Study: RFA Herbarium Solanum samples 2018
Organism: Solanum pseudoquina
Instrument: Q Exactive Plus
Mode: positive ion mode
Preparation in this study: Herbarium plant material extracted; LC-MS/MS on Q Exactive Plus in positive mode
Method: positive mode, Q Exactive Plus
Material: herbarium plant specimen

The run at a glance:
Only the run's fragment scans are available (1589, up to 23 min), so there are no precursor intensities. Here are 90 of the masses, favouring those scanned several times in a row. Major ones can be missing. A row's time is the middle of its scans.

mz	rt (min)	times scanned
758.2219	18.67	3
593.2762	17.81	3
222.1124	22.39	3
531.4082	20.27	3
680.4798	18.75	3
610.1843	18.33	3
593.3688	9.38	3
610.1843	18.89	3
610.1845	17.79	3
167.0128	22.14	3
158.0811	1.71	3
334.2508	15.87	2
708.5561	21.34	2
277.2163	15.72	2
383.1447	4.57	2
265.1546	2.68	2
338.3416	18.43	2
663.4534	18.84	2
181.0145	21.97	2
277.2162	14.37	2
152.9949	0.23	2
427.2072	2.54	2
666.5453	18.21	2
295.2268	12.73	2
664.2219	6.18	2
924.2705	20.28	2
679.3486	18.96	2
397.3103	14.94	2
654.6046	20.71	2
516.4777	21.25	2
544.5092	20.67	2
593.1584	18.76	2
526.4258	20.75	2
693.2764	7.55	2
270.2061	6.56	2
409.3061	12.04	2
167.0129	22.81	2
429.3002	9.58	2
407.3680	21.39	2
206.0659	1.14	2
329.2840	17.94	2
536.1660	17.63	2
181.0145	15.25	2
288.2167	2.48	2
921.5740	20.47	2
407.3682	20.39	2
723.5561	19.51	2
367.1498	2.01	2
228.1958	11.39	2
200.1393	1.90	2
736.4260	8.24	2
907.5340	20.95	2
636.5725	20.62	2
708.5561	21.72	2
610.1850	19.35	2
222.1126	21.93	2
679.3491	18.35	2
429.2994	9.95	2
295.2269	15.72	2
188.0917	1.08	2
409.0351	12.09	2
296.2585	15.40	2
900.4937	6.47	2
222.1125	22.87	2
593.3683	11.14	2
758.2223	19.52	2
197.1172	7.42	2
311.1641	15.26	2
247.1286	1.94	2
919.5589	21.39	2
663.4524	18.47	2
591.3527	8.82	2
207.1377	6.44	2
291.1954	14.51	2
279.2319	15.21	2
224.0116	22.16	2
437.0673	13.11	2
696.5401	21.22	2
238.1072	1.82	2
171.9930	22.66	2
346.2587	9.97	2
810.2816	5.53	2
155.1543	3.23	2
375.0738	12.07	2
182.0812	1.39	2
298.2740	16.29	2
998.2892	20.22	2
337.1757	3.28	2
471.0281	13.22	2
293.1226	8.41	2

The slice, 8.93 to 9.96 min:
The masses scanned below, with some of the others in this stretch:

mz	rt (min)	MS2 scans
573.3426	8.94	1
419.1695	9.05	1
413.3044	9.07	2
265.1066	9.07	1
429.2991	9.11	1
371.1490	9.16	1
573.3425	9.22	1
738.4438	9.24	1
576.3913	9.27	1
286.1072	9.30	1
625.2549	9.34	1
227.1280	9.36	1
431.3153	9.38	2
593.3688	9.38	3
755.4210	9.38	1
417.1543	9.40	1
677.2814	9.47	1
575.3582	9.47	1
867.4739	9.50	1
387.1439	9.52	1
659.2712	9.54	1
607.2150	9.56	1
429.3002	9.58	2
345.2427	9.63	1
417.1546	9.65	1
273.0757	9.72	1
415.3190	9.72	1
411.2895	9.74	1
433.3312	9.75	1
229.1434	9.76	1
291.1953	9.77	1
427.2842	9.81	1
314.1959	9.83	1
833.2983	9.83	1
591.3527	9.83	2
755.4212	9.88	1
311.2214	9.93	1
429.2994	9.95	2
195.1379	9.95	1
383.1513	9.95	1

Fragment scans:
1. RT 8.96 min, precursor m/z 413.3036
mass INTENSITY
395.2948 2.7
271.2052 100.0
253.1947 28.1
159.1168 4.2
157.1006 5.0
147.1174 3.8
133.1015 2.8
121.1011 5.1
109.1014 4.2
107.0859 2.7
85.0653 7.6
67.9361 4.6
The ion is C27H41O3+. Likely class: Steroids and steroid derivatives.
Peak formulas, by exact mass: 85.0653 = C5H9O+; 109.1014 = C8H13+; 121.1011 = C9H13+; 157.1006 = C12H13+; 159.1168 = C12H15+; 253.1947 = C19H25+; 271.2052 = C19H27O+
Ranked candidates for C27H40O3 [M+H]+: 0.24 C=C1CCC2(OC1)OC1CC3C4CC=C5CCCC(O)C5(C)C4CCC3(C)C1C2C; 0.19 Episceptrumgenin, C=C1CCC2(OC1)OC1CC3C4CC=C5CC(O)CCC5(C)C4CCC3(C)C1C2C; 0.57 other

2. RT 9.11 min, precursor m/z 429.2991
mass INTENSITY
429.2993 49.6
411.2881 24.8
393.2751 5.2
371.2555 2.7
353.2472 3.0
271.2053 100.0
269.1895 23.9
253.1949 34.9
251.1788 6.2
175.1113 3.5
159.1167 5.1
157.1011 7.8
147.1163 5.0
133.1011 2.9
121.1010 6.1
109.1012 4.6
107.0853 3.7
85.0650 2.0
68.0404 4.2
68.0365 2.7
The ion is C27H41O4+. Likely class: Steroids and steroid derivatives.
Peak formulas, by exact mass: 109.1012 = C8H13+; 121.1010 = C9H13+; 147.1163 = C11H15+; 157.1011 = C12H13+; 159.1167 = C12H15+; 251.1788 = C19H23+; 253.1949 = C19H25+; 269.1895 = C19H25O+; 271.2053 = C19H27O+; 429.2993 = precursor

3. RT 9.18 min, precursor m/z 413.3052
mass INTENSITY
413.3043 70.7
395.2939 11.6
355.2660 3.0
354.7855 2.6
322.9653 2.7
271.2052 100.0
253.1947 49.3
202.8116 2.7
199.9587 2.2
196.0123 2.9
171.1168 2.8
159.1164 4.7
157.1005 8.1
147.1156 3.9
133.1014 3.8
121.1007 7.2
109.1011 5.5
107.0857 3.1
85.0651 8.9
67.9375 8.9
The ion is C27H41O3+. Likely class: Steroids and steroid derivatives.
Peak formulas, by exact mass: 85.0651 = C5H9O+; 109.1011 = C8H13+; 121.1007 = C9H13+; 157.1005 = C12H13+; 159.1164 = C12H15+; 253.1947 = C19H25+; 271.2052 = C19H27O+; 395.2939 = C27H39O2+; 413.3043 = precursor

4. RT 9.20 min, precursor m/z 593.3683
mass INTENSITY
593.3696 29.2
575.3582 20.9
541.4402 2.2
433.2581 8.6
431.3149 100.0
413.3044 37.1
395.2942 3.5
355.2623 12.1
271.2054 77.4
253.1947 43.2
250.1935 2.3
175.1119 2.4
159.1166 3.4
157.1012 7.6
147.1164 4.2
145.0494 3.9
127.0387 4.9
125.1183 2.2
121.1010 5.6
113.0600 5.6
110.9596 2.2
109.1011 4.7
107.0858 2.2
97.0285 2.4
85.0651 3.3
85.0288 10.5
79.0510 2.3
The ion is C33H53O9+.
Peak formulas, by exact mass: 85.0288 = C4H5O2+; 109.1011 = C8H13+; 113.0600 = C6H9O2+; 121.1010 = C9H13+; 127.0387 = C6H7O3+; 147.1164 = C11H15+; 157.1012 = C12H13+; 253.1947 = C19H25+; 271.2054 = C19H27O+; 355.2623 = C24H35O2+; 413.3044 = C27H41O3+; 431.3149 = C27H43O4+; 433.2581 = C25H37O6+; 575.3582 = C33H51O8+; 593.3696 = precursor

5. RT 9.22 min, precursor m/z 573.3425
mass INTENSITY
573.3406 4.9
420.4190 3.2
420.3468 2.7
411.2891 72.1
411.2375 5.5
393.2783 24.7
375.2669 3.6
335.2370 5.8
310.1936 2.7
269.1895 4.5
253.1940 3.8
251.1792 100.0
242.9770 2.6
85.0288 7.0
The ion is C33H49O8+.
Peak formulas, by exact mass: 85.0288 = C4H5O2+; 251.1792 = C19H23+; 269.1895 = C19H25O+; 335.2370 = C24H31O+; 393.2783 = C27H37O2+; 411.2375 = C22H35O7+; 411.2891 = C27H39O3+; 573.3406 = precursor

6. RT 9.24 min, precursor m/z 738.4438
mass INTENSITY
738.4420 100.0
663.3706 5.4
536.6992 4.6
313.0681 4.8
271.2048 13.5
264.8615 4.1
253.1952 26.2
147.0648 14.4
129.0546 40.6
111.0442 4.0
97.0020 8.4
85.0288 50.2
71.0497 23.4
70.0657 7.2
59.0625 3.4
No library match. Formula: undetermined. By mass alone: 129.0546 C6H9O3+, 111.0442 C6H7O2+, 85.0288 C4H5O2+.

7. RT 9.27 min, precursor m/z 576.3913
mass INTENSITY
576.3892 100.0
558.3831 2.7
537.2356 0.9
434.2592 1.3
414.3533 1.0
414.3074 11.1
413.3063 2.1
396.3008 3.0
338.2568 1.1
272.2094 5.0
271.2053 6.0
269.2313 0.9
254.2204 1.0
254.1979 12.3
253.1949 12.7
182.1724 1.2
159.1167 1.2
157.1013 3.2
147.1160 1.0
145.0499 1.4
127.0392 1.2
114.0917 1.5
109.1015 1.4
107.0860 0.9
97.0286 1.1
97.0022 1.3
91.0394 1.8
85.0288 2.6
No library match. Formula: undetermined. By mass alone: 159.1167 C12H15+, 157.1013 C12H13+, 145.0499 C6H9O4+, 127.0392 C6H7O3+, 114.0917 C6H12NO+, 109.1015 C8H13+, 107.0860 C8H11+, 97.0286 C5H5O2+, 91.0394 C3H7O3+, 85.0288 C4H5O2+.

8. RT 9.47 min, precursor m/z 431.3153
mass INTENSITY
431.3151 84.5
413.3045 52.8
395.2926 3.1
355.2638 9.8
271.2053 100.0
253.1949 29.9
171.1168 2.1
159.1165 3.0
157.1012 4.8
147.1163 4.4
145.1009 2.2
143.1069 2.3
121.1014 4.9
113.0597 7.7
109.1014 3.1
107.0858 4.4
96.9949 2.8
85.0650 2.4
The ion is C27H43O4+. Likely class: Steroids and steroid derivatives.
Peak formulas, by exact mass: 107.0858 = C8H11+; 113.0597 = C6H9O2+; 121.1014 = C9H13+; 147.1163 = C11H15+; 157.1012 = C12H13+; 253.1949 = C19H25+; 271.2053 = C19H27O+; 355.2638 = C24H35O2+; 413.3045 = C27H41O3+; 431.3151 = precursor

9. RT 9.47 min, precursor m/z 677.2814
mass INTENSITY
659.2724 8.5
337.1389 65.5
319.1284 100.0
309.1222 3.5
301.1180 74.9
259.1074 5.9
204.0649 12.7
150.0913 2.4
Best ion formula, uncertain: C35H41N4O10+. This ion alone may not settle the call.
Peak formulas, by exact mass: 204.0649 = C11H10NO3+; 259.1074 = C14H15N2O3+; 301.1180 = C16H17N2O4+; 319.1284 = C16H19N2O5+; 337.1389 = C16H21N2O6+; 659.2724 = C35H39N4O9+

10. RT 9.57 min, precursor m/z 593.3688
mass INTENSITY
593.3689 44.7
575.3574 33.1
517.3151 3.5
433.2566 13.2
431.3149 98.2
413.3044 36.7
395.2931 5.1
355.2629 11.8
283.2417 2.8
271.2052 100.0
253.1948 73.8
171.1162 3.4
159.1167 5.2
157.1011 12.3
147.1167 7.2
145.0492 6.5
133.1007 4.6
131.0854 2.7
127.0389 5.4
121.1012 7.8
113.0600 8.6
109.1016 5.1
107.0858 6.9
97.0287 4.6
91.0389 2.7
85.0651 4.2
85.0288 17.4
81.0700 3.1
The ion is C33H53O9+. Likely class: Steroids and steroid derivatives.
Peak formulas, by exact mass: 85.0288 = C4H5O2+; 85.0651 = C5H9O+; 97.0287 = C5H5O2+; 107.0858 = C8H11+; 109.1016 = C8H13+; 113.0600 = C6H9O2+; 121.1012 = C9H13+; 127.0389 = C6H7O3+; 133.1007 = C10H13+; 145.0492 = C6H9O4+; 147.1167 = C11H15+; 157.1011 = C12H13+; 159.1167 = C12H15+; 253.1948 = C19H25+; 271.2052 = C19H27O+; 355.2629 = C24H35O2+; 413.3044 = C27H41O3+; 431.3149 = C27H43O4+; 575.3574 = C33H51O8+; 593.3689 = precursor

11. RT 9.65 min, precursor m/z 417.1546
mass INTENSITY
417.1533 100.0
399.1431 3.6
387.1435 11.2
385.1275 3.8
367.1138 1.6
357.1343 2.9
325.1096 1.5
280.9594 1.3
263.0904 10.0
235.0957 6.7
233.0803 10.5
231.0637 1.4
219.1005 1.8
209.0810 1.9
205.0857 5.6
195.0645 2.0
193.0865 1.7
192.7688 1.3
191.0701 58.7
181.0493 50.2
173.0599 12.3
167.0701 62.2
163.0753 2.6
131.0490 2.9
The ion is C22H25O8+. Likely class: Furanoid lignans.
Peak formulas, by exact mass: 131.0490 = C9H7O+; 163.0753 = C10H11O2+; 167.0701 = C9H11O3+; 173.0599 = C11H9O2+; 181.0493 = C9H9O4+; 191.0701 = C11H11O3+; 205.0857 = C12H13O3+; 233.0803 = C13H13O4+; 235.0957 = C13H15O4+; 357.1343 = C20H21O6+; 385.1275 = C21H21O7+; 387.1435 = C21H23O7+; 399.1431 = C22H23O7+; 417.1533 = precursor

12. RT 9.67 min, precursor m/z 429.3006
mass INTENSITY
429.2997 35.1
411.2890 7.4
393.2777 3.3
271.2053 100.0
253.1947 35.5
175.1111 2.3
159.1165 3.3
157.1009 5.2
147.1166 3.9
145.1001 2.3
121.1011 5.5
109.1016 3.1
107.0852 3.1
The ion is C27H41O4+. Likely class: Steroids and steroid derivatives.
Peak formulas, by exact mass: 121.1011 = C9H13+; 157.1009 = C12H13+; 253.1947 = C19H25+; 271.2053 = C19H27O+; 411.2890 = C27H39O3+; 429.2997 = precursor

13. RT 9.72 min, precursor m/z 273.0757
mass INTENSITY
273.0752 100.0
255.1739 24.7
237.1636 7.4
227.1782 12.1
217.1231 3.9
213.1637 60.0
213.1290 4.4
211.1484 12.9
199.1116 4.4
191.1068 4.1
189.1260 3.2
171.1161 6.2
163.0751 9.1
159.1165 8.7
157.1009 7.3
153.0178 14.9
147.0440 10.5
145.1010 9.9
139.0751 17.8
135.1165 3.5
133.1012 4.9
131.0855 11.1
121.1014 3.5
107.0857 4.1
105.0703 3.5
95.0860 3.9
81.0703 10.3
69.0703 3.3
Best ion formula, uncertain: C15H13O5+.

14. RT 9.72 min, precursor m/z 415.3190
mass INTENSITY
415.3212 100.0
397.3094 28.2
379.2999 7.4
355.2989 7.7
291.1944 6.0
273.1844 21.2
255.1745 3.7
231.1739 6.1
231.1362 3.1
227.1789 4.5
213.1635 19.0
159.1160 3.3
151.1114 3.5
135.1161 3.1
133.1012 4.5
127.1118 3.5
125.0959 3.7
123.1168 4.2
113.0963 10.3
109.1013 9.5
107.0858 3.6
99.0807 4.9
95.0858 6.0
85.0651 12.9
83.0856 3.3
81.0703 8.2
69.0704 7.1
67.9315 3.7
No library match. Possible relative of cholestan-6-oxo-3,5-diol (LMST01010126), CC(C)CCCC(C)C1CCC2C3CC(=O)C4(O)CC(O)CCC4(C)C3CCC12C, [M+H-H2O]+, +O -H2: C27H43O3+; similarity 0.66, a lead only. Formula: undetermined. Neutral losses: H2O to 397.3094, C2H4O2 to 355.2989. By mass alone: 151.1114 C10H15O+, 133.1012 C10H13+, 127.1118 C8H15O+, 125.0959 C8H13O+, 123.1168 C9H15+, 113.0963 C7H13O+, 109.1013 C8H13+, 107.0858 C8H11+, 99.0807 C6H11O+, 95.0858 C7H11+, 85.0651 C5H9O+, 83.0856 C6H11+, 81.0703 C6H9+.

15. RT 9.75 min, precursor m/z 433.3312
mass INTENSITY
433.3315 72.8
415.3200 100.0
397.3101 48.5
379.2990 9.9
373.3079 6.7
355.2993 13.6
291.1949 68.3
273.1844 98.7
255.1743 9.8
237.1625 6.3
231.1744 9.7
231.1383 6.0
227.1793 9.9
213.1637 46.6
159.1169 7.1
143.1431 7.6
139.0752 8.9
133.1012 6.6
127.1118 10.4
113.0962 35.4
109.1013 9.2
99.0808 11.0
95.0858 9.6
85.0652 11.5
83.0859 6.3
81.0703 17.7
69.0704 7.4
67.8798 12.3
The ion is C27H45O4+.
Peak formulas, by exact mass: 69.0704 = C5H9+; 81.0703 = C6H9+; 83.0859 = C6H11+; 85.0652 = C5H9O+; 95.0858 = C7H11+; 99.0808 = C6H11O+; 109.1013 = C8H13+; 113.0962 = C7H13O+; 127.1118 = C8H15O+; 133.1012 = C10H13+; 139.0752 = C8H11O2+; 143.1431 = C9H19O+; 159.1169 = C12H15+; 213.1637 = C16H21+; 227.1793 = C17H23+; 231.1383 = C15H19O2+; 231.1744 = C16H23O+; 273.1844 = C18H25O2+; 291.1949 = C18H27O3+; 355.2993 = C25H39O+; 379.2990 = C27H39O+; 397.3101 = C27H41O2+; 415.3200 = C27H43O3+; 433.3315 = precursor

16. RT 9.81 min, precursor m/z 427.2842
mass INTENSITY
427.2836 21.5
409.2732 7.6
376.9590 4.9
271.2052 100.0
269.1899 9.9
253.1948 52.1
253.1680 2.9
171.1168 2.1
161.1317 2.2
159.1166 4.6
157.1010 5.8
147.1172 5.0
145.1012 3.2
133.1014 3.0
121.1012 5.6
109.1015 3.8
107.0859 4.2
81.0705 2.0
The ion is C27H39O4+. Likely class: Steroids and steroid derivatives.
Peak formulas, by exact mass: 107.0859 = C8H11+; 121.1012 = C9H13+; 147.1172 = C11H15+; 157.1010 = C12H13+; 159.1166 = C12H15+; 253.1948 = C19H25+; 269.1899 = C19H25O+; 271.2052 = C19H27O+; 409.2732 = C27H37O3+; 427.2836 = precursor

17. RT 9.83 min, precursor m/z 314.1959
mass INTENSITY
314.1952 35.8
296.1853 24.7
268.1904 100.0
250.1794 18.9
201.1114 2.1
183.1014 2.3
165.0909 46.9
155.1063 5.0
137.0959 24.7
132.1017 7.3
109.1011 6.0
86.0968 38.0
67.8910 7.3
C16H28NO5+; most likely C16H27NO5 as [M+H]+. No structure assigned. Likely class: Carboxylic acids and derivatives.
Peak formulas, by exact mass: 86.0968 = C5H12N+; 109.1011 = C8H13+; 132.1017 = C6H14NO2+; 137.0959 = C9H13O+; 155.1063 = C9H15O2+; 165.0909 = C10H13O2+; 250.1794 = C15H24NO2+; 268.1904 = C15H26NO3+; 296.1853 = C16H26NO4+; 314.1952 = precursor

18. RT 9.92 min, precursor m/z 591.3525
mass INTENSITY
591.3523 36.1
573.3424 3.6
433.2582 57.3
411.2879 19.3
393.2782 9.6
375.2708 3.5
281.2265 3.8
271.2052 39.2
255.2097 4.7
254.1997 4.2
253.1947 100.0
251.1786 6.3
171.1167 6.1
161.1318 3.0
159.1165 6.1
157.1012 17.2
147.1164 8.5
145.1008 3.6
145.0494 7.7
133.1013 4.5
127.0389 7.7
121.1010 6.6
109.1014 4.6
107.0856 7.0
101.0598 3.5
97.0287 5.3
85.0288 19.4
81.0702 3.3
C33H51O9+; most likely C33H50O9 as [M+H]+. No structure assigned.
Peak formulas, by exact mass: 85.0288 = C4H5O2+; 97.0287 = C5H5O2+; 107.0856 = C8H11+; 109.1014 = C8H13+; 121.1010 = C9H13+; 127.0389 = C6H7O3+; 133.1013 = C10H13+; 145.0494 = C6H9O4+; 147.1164 = C11H15+; 157.1012 = C12H13+; 159.1165 = C12H15+; 171.1167 = C13H15+; 251.1786 = C19H23+; 253.1947 = C19H25+; 271.2052 = C19H27O+; 393.2782 = C27H37O2+; 433.2582 = C25H37O6+; 591.3523 = precursor

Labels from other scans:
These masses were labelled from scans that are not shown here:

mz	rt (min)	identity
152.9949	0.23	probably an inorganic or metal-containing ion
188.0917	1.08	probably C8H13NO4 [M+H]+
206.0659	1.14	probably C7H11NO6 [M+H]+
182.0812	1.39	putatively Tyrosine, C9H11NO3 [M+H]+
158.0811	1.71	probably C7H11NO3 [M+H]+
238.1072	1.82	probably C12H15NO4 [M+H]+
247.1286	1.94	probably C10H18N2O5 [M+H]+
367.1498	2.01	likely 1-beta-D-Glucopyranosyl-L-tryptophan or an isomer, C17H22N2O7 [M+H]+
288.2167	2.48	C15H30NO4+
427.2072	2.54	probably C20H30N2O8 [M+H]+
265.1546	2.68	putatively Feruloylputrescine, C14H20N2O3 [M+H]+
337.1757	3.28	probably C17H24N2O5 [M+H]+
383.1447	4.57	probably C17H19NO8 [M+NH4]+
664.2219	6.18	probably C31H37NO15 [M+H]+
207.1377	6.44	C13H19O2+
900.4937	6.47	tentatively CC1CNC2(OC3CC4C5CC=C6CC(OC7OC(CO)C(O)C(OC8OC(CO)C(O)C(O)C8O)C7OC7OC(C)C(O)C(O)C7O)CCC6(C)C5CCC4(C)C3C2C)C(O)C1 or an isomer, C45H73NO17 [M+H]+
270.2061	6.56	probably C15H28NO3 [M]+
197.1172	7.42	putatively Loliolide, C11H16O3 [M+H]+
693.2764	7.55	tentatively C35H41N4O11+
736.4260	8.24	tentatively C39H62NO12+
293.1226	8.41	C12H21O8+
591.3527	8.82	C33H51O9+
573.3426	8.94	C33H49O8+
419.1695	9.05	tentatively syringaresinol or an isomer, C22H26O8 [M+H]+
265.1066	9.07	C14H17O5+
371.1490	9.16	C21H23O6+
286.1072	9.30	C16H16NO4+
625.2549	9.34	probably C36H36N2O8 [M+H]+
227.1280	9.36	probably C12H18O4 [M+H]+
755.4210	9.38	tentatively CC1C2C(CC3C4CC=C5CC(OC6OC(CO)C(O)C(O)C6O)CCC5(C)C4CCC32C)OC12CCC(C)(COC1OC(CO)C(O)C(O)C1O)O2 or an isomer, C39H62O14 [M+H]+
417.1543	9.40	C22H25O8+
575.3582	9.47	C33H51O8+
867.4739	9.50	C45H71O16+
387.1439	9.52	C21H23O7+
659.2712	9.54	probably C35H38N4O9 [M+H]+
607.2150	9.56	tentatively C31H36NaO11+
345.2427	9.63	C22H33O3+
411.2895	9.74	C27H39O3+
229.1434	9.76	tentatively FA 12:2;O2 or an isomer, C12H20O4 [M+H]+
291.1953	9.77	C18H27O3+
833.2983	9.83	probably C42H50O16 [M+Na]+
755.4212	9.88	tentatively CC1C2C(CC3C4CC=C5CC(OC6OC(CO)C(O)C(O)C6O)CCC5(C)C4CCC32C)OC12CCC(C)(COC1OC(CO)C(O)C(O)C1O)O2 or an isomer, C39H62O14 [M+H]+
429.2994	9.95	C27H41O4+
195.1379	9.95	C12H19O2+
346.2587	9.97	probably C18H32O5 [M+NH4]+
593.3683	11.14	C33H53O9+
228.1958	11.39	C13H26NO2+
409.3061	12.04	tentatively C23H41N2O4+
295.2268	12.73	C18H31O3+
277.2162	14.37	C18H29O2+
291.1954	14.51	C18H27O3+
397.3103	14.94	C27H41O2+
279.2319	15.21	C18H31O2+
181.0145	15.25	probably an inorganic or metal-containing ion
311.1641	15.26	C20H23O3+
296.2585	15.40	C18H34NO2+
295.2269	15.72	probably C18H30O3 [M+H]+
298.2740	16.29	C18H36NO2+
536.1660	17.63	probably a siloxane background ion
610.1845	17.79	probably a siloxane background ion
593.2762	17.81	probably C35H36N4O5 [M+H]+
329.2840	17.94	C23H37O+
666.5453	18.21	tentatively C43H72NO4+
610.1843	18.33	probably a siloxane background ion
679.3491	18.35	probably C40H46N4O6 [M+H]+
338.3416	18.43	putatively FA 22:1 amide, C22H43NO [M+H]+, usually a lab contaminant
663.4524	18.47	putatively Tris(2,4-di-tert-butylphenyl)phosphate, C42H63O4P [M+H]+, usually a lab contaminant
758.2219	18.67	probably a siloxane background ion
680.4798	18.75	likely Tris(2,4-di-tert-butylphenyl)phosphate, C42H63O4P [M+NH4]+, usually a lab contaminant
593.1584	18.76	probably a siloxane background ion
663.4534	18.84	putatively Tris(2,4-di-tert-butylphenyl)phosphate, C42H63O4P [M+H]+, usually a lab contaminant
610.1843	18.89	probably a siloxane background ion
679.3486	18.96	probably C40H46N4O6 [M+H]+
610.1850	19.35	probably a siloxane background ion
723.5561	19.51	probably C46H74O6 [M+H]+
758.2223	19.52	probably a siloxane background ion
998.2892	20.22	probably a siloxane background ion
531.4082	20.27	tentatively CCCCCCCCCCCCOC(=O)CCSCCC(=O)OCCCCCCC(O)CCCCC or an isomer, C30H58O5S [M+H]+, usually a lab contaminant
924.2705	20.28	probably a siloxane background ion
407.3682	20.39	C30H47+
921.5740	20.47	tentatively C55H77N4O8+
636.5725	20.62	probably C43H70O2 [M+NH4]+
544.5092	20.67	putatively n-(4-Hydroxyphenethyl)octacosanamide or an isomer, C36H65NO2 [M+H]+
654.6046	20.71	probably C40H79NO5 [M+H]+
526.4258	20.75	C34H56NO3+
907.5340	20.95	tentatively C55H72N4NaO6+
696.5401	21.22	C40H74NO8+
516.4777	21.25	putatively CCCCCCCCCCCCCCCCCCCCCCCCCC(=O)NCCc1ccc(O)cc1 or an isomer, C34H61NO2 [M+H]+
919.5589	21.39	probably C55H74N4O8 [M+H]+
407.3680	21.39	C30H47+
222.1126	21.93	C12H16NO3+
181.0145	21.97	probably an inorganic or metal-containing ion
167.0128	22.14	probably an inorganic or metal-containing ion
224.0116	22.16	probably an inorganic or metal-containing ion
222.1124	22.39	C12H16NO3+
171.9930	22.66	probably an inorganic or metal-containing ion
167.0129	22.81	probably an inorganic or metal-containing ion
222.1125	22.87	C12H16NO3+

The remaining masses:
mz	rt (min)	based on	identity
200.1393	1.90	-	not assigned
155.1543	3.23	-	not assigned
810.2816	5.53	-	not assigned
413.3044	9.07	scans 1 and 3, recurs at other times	C27H41O3+ (perhaps background, or a peak's tail)
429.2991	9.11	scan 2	C27H41O4+
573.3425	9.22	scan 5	C33H49O8+
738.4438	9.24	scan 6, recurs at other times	not assigned (perhaps background, or a peak's tail)
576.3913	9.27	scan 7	not assigned
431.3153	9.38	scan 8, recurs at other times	C27H43O4+ (perhaps background, or a peak's tail)
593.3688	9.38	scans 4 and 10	C33H53O9+
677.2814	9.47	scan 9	tentatively C35H41N4O10+
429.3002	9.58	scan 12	C27H41O4+
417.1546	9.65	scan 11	C22H25O8+
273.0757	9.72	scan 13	tentatively C15H13O5+
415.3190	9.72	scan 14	not assigned
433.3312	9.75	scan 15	C27H45O4+
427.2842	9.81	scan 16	C27H39O4+
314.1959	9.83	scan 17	probably C16H27NO5 [M+H]+
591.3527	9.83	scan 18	probably C33H50O9 [M+H]+
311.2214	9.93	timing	probably [M+H-H2O]+ of the molecule that gives 346.2587 (C18H32O5)
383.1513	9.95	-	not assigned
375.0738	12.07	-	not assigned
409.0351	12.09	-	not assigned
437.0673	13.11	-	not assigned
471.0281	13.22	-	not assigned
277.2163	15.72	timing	probably [M+H-H2O]+ of the molecule that gives 295.2269 (C18H30O3)
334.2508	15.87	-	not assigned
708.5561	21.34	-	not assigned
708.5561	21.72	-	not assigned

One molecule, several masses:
- At 9.97 min, 2 masses probably come from one molecule, C18H32O5: 346.2587 [M+NH4]+ and 311.2214 [M+H-H2O]+.
- At 15.72 min, 2 masses probably come from one molecule, C18H30O3: 295.2269 [M+H]+ and 277.2163 [M+H-H2O]+.